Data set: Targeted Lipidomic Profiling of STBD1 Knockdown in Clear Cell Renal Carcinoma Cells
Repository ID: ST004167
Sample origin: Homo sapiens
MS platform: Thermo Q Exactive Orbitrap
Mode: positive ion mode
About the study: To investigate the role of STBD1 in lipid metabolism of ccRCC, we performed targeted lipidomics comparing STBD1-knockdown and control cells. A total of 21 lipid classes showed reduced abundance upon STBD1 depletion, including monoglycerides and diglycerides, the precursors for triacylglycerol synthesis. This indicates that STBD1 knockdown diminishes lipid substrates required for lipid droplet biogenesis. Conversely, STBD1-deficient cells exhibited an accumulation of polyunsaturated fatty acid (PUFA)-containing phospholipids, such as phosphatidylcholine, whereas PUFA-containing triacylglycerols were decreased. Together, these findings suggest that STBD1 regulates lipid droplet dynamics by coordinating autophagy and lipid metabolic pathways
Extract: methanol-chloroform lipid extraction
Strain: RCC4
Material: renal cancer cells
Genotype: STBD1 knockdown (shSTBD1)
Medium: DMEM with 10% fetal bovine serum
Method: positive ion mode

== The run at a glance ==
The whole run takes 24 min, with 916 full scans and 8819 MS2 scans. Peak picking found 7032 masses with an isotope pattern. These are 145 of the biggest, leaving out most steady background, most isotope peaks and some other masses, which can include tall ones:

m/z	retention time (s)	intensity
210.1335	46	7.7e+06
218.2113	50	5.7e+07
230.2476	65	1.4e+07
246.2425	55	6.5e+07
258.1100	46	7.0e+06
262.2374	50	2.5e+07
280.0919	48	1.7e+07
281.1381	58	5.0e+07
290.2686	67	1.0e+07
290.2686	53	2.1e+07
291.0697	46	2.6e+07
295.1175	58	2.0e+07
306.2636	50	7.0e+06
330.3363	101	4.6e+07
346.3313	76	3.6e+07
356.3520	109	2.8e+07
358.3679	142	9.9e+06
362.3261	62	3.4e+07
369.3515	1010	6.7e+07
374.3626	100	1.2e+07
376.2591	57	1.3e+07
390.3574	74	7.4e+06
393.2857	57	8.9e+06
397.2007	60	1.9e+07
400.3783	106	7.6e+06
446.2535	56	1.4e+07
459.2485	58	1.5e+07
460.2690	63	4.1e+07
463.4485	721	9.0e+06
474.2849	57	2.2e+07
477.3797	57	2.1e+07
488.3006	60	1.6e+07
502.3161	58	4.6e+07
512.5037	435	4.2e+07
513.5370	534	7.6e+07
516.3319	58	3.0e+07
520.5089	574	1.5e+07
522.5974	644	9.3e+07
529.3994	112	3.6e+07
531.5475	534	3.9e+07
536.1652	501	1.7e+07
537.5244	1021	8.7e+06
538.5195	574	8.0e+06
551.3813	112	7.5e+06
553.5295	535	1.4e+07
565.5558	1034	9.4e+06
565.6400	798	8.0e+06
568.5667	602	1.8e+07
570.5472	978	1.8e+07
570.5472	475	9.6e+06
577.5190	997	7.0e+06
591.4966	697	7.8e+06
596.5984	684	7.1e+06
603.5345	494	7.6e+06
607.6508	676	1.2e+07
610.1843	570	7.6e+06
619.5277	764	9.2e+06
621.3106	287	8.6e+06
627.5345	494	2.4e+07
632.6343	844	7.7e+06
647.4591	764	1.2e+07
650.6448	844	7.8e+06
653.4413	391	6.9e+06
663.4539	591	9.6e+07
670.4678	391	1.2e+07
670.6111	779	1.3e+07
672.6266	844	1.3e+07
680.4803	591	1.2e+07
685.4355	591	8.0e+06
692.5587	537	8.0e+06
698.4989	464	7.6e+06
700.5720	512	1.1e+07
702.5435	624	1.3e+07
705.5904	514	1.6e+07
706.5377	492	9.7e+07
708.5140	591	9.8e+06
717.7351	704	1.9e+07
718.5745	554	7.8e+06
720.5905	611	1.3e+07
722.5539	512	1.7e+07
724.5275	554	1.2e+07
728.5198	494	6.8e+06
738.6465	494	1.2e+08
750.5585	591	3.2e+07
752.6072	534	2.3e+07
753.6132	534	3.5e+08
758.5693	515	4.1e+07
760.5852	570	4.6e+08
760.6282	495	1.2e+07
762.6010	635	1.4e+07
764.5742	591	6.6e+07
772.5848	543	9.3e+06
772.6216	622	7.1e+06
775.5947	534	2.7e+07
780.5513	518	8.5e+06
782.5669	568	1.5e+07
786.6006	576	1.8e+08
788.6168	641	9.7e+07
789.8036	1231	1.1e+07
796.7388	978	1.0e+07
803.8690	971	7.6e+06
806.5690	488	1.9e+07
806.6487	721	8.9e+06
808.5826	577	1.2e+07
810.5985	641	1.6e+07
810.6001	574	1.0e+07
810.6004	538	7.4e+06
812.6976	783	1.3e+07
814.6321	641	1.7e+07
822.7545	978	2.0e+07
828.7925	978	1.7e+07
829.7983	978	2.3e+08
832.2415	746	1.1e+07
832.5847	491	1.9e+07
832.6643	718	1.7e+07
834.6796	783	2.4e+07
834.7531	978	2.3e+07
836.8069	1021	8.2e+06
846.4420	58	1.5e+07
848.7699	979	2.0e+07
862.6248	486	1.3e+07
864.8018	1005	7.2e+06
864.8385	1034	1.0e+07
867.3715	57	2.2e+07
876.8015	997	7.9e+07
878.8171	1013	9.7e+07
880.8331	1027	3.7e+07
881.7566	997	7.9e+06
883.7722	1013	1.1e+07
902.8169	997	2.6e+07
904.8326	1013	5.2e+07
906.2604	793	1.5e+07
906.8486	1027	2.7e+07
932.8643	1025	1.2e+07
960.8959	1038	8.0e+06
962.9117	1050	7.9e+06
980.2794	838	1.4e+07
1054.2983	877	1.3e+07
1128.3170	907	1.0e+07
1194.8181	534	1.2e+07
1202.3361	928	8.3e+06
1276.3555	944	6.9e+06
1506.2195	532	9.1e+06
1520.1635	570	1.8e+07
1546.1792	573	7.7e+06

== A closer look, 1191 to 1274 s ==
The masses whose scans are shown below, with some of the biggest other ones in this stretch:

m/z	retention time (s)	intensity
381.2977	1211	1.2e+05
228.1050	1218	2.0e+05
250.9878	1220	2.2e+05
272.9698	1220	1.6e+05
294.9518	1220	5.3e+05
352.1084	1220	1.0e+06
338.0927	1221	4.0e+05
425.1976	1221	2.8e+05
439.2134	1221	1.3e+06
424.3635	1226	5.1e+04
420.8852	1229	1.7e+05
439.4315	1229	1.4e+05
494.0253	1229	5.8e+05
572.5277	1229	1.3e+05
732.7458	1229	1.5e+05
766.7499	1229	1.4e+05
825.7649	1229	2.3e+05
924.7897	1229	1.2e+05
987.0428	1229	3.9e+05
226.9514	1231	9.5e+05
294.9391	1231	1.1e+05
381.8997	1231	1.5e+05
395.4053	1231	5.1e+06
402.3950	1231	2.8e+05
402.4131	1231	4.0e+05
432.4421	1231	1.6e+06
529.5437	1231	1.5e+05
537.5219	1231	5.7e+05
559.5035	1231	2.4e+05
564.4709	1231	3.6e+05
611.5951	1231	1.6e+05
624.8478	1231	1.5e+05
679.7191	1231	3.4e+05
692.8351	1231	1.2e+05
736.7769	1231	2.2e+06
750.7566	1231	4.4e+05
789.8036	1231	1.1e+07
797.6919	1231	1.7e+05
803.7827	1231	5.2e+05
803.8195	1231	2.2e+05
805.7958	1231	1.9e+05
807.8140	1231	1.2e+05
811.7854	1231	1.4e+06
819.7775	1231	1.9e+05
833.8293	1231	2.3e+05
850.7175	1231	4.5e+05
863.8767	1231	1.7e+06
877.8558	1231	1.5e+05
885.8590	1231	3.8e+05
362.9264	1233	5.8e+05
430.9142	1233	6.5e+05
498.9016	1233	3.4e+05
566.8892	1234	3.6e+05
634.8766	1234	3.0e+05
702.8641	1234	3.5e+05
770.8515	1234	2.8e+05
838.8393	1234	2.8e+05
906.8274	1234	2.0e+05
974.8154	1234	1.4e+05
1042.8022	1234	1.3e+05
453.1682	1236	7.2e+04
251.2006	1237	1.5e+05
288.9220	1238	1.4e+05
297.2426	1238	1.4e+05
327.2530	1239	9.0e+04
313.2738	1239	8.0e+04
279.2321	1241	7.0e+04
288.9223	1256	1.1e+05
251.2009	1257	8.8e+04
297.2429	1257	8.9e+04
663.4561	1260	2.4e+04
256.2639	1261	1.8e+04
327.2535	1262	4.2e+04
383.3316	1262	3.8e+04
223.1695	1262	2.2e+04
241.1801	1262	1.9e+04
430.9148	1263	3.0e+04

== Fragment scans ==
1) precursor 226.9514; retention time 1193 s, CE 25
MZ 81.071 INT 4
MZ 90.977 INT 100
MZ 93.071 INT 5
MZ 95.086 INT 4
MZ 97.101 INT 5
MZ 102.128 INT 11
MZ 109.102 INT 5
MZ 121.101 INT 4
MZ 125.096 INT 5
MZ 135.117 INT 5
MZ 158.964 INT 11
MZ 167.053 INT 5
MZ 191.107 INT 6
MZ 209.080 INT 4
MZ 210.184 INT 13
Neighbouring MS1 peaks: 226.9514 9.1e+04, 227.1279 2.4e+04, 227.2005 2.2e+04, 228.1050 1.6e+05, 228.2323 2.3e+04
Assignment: Reads as salt cluster ion.

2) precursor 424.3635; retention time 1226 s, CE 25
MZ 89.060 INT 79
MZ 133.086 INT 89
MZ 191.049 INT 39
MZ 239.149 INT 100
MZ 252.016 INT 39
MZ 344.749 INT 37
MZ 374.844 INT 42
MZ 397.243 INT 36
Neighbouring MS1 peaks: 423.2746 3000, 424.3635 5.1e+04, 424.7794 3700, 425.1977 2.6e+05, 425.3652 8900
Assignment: Ion formula C22H50NO6+; adduct and structure open.

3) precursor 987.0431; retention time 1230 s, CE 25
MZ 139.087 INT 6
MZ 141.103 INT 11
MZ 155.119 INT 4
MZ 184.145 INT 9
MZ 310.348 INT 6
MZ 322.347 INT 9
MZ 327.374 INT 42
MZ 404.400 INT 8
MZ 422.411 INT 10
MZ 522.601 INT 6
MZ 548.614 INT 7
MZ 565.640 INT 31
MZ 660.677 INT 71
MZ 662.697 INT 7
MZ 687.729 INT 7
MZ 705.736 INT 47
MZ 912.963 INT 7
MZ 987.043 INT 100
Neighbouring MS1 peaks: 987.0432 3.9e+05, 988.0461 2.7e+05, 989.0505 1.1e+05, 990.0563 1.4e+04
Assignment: Fragments with one fitting formula: 155.119 C8H15N2O+, 141.103 C7H13N2O+, 139.087 C7H11N2O+.

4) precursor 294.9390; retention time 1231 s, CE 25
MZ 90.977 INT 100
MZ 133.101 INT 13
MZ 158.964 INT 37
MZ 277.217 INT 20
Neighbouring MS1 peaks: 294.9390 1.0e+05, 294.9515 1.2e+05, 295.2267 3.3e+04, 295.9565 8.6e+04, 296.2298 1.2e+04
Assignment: Reads as salt cluster ion. The spectrum may be mixed.

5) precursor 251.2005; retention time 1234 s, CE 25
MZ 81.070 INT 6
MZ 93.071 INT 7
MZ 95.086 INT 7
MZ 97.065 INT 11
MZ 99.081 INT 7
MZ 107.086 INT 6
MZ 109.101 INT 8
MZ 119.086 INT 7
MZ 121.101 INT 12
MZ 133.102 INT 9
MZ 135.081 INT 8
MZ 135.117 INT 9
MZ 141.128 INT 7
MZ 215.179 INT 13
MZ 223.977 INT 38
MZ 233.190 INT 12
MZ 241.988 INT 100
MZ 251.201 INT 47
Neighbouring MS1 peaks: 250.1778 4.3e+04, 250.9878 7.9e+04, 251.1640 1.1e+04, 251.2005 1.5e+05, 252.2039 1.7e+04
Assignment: Ion formula C16H27O2+; adduct and structure open.

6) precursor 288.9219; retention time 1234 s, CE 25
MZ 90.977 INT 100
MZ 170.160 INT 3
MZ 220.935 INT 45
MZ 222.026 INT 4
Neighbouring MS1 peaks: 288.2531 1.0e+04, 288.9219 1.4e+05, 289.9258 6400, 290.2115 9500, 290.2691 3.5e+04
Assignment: Reads as inorganic or metal-containing ion.

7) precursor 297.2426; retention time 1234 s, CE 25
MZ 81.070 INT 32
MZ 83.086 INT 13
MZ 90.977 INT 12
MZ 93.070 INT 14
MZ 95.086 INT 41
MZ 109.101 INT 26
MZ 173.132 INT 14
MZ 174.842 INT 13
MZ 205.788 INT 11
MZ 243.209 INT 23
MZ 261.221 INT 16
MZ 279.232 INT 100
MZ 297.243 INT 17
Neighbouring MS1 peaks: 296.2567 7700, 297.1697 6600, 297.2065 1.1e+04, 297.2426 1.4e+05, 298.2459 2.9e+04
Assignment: Ion formula C18H33O3+; adduct and structure open.
Peaks:
- m/z 81.070 C6H9+
- m/z 83.086 C6H11+
- m/z 93.070 C7H9+
- m/z 95.086 C7H11+
- m/z 109.101 C8H13+
- m/z 279.232 C18H31O2+
- m/z 297.243 precursor

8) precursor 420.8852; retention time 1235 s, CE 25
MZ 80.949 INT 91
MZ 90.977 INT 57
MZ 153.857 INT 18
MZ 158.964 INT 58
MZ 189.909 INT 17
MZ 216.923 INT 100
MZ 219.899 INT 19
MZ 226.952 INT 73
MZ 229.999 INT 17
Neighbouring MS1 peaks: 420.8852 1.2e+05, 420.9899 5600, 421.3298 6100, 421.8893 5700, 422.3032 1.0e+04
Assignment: Reads as inorganic or metal-containing ion.

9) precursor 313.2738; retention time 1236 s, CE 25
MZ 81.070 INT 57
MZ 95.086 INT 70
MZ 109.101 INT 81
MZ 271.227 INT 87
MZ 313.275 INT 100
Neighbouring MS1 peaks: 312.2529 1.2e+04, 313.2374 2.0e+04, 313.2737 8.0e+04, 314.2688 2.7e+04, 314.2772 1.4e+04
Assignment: Ion formula C19H37O3+; adduct and structure open.
Peaks:
- m/z 81.070 C6H9+
- m/z 95.086 C7H11+
- m/z 109.101 C8H13+
- m/z 313.275 precursor

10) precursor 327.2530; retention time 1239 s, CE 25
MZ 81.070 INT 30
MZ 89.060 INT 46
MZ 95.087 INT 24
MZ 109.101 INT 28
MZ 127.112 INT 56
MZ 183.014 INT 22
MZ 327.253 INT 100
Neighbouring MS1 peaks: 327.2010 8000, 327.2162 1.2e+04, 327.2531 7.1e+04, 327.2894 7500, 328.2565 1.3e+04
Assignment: Ion formula C19H35O4+; adduct and structure open.
Peaks:
- m/z 81.070 C6H9+
- m/z 95.087 C7H11+
- m/z 109.101 C8H13+
- m/z 127.112 C8H15O+
- m/z 327.253 precursor

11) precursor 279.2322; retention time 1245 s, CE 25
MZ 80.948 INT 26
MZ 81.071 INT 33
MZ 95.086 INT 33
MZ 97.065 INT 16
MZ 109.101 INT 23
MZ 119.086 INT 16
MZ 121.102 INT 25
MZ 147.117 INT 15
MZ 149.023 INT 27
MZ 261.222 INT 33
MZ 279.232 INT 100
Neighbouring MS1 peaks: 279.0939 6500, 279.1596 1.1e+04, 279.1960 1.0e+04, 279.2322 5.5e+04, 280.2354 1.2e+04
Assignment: Ion formula C18H31O2+; adduct and structure open.
Peaks:
- m/z 81.071 C6H9+
- m/z 95.086 C7H11+
- m/z 97.065 C6H9O+
- m/z 109.101 C8H13+
- m/z 119.086 C9H11+
- m/z 121.102 C9H13+
- m/z 147.117 C11H15+
- m/z 261.222 C18H29O+
- m/z 279.232 precursor

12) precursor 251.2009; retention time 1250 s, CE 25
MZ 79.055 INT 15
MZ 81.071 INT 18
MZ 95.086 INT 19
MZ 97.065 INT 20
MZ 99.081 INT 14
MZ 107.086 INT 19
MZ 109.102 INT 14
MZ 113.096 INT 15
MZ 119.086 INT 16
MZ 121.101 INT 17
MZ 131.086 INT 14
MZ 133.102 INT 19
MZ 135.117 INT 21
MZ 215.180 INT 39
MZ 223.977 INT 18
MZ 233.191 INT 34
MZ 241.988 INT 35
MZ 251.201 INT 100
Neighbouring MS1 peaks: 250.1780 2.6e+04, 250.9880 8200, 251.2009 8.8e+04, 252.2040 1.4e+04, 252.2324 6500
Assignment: Ion formula C16H27O2+; adduct and structure open.
Peaks:
- m/z 79.055 C6H7+
- m/z 81.071 C6H9+
- m/z 95.086 C7H11+
- m/z 97.065 C6H9O+
- m/z 99.081 C6H11O+
- m/z 107.086 C8H11+
- m/z 109.102 C8H13+
- m/z 113.096 C7H13O+
- m/z 119.086 C9H11+
- m/z 121.101 C9H13+
- m/z 131.086 C10H11+
- m/z 133.102 C10H13+
- m/z 135.117 C10H15+
- m/z 215.180 C16H23+
- m/z 233.191 C16H25O+
- m/z 251.201 precursor

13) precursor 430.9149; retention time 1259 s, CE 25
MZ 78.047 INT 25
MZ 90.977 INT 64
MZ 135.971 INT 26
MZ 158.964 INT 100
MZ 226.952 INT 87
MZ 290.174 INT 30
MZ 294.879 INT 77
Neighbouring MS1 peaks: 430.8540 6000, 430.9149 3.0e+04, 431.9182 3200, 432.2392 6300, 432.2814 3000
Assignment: Reads as salt cluster ion.

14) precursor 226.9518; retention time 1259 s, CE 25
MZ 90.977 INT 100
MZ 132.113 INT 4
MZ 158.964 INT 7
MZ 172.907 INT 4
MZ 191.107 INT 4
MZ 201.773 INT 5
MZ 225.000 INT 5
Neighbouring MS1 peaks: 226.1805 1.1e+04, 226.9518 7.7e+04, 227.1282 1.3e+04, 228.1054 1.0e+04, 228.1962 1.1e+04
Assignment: Reads as salt cluster ion.

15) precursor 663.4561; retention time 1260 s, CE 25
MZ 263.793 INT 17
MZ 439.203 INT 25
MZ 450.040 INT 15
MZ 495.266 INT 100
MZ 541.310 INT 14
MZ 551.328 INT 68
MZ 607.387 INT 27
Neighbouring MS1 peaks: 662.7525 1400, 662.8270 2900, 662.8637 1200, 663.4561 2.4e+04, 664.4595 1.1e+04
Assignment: Ion formula probably C42H64O4P+. A better scan would help confirm this.

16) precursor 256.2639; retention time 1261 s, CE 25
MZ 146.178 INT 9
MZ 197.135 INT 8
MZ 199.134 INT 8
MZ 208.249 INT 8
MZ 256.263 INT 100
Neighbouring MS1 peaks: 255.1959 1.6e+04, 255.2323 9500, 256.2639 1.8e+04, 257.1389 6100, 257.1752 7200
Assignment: Ion formula probably C16H34NO+.

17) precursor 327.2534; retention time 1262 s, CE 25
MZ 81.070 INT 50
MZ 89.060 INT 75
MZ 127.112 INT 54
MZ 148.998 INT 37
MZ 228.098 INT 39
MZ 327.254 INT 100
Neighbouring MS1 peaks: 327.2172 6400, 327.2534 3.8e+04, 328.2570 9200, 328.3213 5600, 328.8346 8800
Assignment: Ion formula probably C19H35O4+.
Peaks:
- m/z 81.070 C6H9+
- m/z 127.112 C8H15O+
- m/z 327.254 precursor

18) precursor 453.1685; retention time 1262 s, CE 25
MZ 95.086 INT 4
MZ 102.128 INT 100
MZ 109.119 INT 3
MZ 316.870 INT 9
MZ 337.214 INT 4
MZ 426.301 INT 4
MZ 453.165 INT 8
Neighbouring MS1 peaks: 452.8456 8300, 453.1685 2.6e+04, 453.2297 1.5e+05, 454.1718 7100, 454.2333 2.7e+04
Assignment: Fragments with one fitting formula: 102.128 C6H16N+. Candidate ion formulas, none certain: C21H29N2O7S+, score 0.16. The spectrum may be mixed.

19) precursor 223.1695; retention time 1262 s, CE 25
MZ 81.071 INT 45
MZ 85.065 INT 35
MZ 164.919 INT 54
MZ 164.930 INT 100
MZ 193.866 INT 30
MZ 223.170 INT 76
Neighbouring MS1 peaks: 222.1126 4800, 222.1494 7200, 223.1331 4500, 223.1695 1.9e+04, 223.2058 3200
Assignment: Ion formula probably C14H23O2+. A better scan would help confirm this. Some main peaks are unassigned, so the spectrum may be mixed. The spectrum may be mixed.

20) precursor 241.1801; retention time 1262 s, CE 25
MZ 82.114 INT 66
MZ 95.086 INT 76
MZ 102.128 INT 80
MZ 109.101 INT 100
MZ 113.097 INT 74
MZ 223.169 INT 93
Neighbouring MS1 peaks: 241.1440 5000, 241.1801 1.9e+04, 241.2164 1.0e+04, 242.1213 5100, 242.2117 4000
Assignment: Ion formula C14H25O3+; adduct and structure open.
Peaks:
- m/z 95.086 C7H11+
- m/z 109.101 C8H13+
- m/z 113.097 C7H13O+
- m/z 223.169 C14H23O2+

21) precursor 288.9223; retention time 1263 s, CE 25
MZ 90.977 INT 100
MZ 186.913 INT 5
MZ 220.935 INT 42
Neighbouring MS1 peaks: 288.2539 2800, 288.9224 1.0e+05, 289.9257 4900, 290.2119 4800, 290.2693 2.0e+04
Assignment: Reads as inorganic or metal-containing ion. A better scan would help confirm this.

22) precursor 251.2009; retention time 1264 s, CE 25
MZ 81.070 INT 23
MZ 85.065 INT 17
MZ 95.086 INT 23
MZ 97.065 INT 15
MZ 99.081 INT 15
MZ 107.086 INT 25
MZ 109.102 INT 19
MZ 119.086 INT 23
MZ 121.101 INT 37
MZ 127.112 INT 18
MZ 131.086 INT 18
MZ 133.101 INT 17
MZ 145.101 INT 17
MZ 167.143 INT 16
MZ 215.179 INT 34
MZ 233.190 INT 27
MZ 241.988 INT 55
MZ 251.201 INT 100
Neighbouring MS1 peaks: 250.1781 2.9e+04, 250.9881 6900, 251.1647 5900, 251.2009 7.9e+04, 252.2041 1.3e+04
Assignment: Ion formula C16H27O2+; adduct and structure open.
Peaks:
- m/z 81.070 C6H9+
- m/z 85.065 C5H9O+
- m/z 95.086 C7H11+
- m/z 97.065 C6H9O+
- m/z 99.081 C6H11O+
- m/z 107.086 C8H11+
- m/z 109.102 C8H13+
- m/z 119.086 C9H11+
- m/z 121.101 C9H13+
- m/z 127.112 C8H15O+
- m/z 131.086 C10H11+
- m/z 133.101 C10H13+
- m/z 167.143 C11H19O+
- m/z 251.201 precursor

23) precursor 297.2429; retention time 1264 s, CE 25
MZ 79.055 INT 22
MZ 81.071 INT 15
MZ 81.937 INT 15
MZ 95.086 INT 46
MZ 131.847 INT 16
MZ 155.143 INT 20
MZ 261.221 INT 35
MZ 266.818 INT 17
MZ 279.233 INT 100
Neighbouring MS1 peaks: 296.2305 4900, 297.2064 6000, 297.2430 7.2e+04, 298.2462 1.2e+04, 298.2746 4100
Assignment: Likely formula C18H32O3 ([M+H]+, ion C18H33O3+).
Peaks:
- m/z 79.055 C6H7+
- m/z 81.071 C6H9+
- m/z 95.086 C7H11+
- m/z 155.143 C10H19O+
- m/z 279.233 C18H31O2+

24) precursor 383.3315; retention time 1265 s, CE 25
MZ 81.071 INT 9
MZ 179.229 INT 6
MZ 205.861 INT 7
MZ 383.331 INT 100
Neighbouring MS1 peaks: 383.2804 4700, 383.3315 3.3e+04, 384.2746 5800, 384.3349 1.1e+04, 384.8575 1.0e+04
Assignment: Ion formula probably C27H43O+. A better scan would help confirm this.

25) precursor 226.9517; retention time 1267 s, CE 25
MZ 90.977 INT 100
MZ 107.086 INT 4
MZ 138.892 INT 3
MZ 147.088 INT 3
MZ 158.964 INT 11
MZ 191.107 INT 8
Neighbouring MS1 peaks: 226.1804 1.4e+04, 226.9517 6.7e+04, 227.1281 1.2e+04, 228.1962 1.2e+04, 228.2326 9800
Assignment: Reads as salt cluster ion.

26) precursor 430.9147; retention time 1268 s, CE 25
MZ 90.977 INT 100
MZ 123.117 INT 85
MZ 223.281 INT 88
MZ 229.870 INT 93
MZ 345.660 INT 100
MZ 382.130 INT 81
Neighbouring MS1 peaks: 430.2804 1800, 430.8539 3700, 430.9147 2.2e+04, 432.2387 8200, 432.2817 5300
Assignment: Reads as salt cluster ion. A better scan would help confirm this.

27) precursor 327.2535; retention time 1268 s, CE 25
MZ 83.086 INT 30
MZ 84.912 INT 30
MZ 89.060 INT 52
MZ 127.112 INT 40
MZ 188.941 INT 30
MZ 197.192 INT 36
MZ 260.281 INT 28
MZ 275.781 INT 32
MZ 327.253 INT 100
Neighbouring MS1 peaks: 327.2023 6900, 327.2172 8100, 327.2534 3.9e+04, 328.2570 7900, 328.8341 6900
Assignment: Ion formula probably C19H35O4+.
Peaks:
- m/z 83.086 C6H11+
- m/z 127.112 C8H15O+
- m/z 197.192 C13H25O+
- m/z 327.253 precursor

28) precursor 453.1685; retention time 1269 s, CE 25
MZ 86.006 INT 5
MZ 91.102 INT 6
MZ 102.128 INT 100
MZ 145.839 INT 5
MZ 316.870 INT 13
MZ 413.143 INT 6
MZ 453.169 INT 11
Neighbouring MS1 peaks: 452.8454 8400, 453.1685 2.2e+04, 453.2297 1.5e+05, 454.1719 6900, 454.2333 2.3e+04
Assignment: Ion formula probably C24H30KO6+. Another ion of the same compound would help confirm this. Some main peaks are unassigned, so the spectrum may be mixed. The spectrum may be mixed.

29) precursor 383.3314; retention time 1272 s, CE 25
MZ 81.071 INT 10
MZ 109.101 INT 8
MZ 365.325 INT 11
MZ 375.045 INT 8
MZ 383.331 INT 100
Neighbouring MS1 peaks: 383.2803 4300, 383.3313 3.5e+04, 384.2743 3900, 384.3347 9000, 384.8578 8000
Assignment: Ion formula C27H43O+; adduct and structure open.

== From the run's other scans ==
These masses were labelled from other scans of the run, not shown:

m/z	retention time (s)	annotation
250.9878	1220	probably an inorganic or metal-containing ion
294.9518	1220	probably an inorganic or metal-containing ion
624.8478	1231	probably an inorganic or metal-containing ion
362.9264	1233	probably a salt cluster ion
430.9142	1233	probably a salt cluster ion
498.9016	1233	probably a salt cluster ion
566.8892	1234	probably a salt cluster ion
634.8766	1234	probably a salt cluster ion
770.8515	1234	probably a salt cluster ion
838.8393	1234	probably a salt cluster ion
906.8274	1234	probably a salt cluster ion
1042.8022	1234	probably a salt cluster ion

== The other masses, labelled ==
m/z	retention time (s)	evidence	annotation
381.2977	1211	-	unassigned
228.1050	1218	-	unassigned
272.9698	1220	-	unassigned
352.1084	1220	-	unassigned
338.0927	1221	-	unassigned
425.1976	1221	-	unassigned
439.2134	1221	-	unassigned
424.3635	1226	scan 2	probably C22H50NO6+
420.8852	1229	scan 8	probably an inorganic or metal-containing ion
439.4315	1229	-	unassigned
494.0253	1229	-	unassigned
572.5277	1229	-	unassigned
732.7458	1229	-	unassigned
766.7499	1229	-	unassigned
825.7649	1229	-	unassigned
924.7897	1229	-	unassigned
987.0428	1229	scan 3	unassigned
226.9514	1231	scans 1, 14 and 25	probably a salt cluster ion
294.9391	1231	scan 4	probably a salt cluster ion
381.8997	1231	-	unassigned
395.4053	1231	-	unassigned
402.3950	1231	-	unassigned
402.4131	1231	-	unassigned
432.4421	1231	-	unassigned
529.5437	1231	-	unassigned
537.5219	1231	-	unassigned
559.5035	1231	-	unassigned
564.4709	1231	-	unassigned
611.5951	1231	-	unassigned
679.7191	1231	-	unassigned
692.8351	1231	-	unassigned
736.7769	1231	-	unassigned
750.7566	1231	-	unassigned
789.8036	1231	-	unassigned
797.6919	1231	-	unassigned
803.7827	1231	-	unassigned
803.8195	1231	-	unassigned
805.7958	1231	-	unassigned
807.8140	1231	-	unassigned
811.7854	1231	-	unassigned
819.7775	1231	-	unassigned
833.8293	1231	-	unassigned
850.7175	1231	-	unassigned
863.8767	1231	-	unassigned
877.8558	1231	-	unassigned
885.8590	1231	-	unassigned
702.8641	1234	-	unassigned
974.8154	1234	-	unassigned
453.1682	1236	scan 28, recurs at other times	tentatively C24H30KO6+ (the spectrum may be mixed) (perhaps background, or a peak's tail)
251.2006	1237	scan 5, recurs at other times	probably C16H27O2+ (perhaps background, or a peak's tail)
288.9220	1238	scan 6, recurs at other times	probably an inorganic or metal-containing ion (perhaps background, or a peak's tail)
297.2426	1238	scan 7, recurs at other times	C18H33O3+ (perhaps background, or a peak's tail)
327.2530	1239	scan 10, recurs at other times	C19H35O4+ (perhaps background, or a peak's tail)
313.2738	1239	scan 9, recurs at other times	C19H37O3+ (perhaps background, or a peak's tail)
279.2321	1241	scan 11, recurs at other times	C18H31O2+ (perhaps background, or a peak's tail)
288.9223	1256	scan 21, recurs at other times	probably an inorganic or metal-containing ion (perhaps background, or a peak's tail)
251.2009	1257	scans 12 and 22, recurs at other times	C16H27O2+ (perhaps background, or a peak's tail)
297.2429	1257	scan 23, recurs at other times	probably C18H32O3 [M+H]+ (perhaps background, or a peak's tail)
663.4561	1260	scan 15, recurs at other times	tentatively C42H64O4P+ (perhaps background, or a peak's tail)
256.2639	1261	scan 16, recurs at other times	tentatively C16H34NO+ (perhaps background, or a peak's tail)
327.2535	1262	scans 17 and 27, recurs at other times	tentatively C19H35O4+ (perhaps background, or a peak's tail)
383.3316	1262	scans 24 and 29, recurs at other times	tentatively C27H43O+ (perhaps background, or a peak's tail)
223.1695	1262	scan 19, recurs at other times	tentatively C14H23O2+ (the spectrum may be mixed) (perhaps background, or a peak's tail)
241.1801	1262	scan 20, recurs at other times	C14H25O3+ (perhaps background, or a peak's tail)
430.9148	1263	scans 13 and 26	probably a salt cluster ion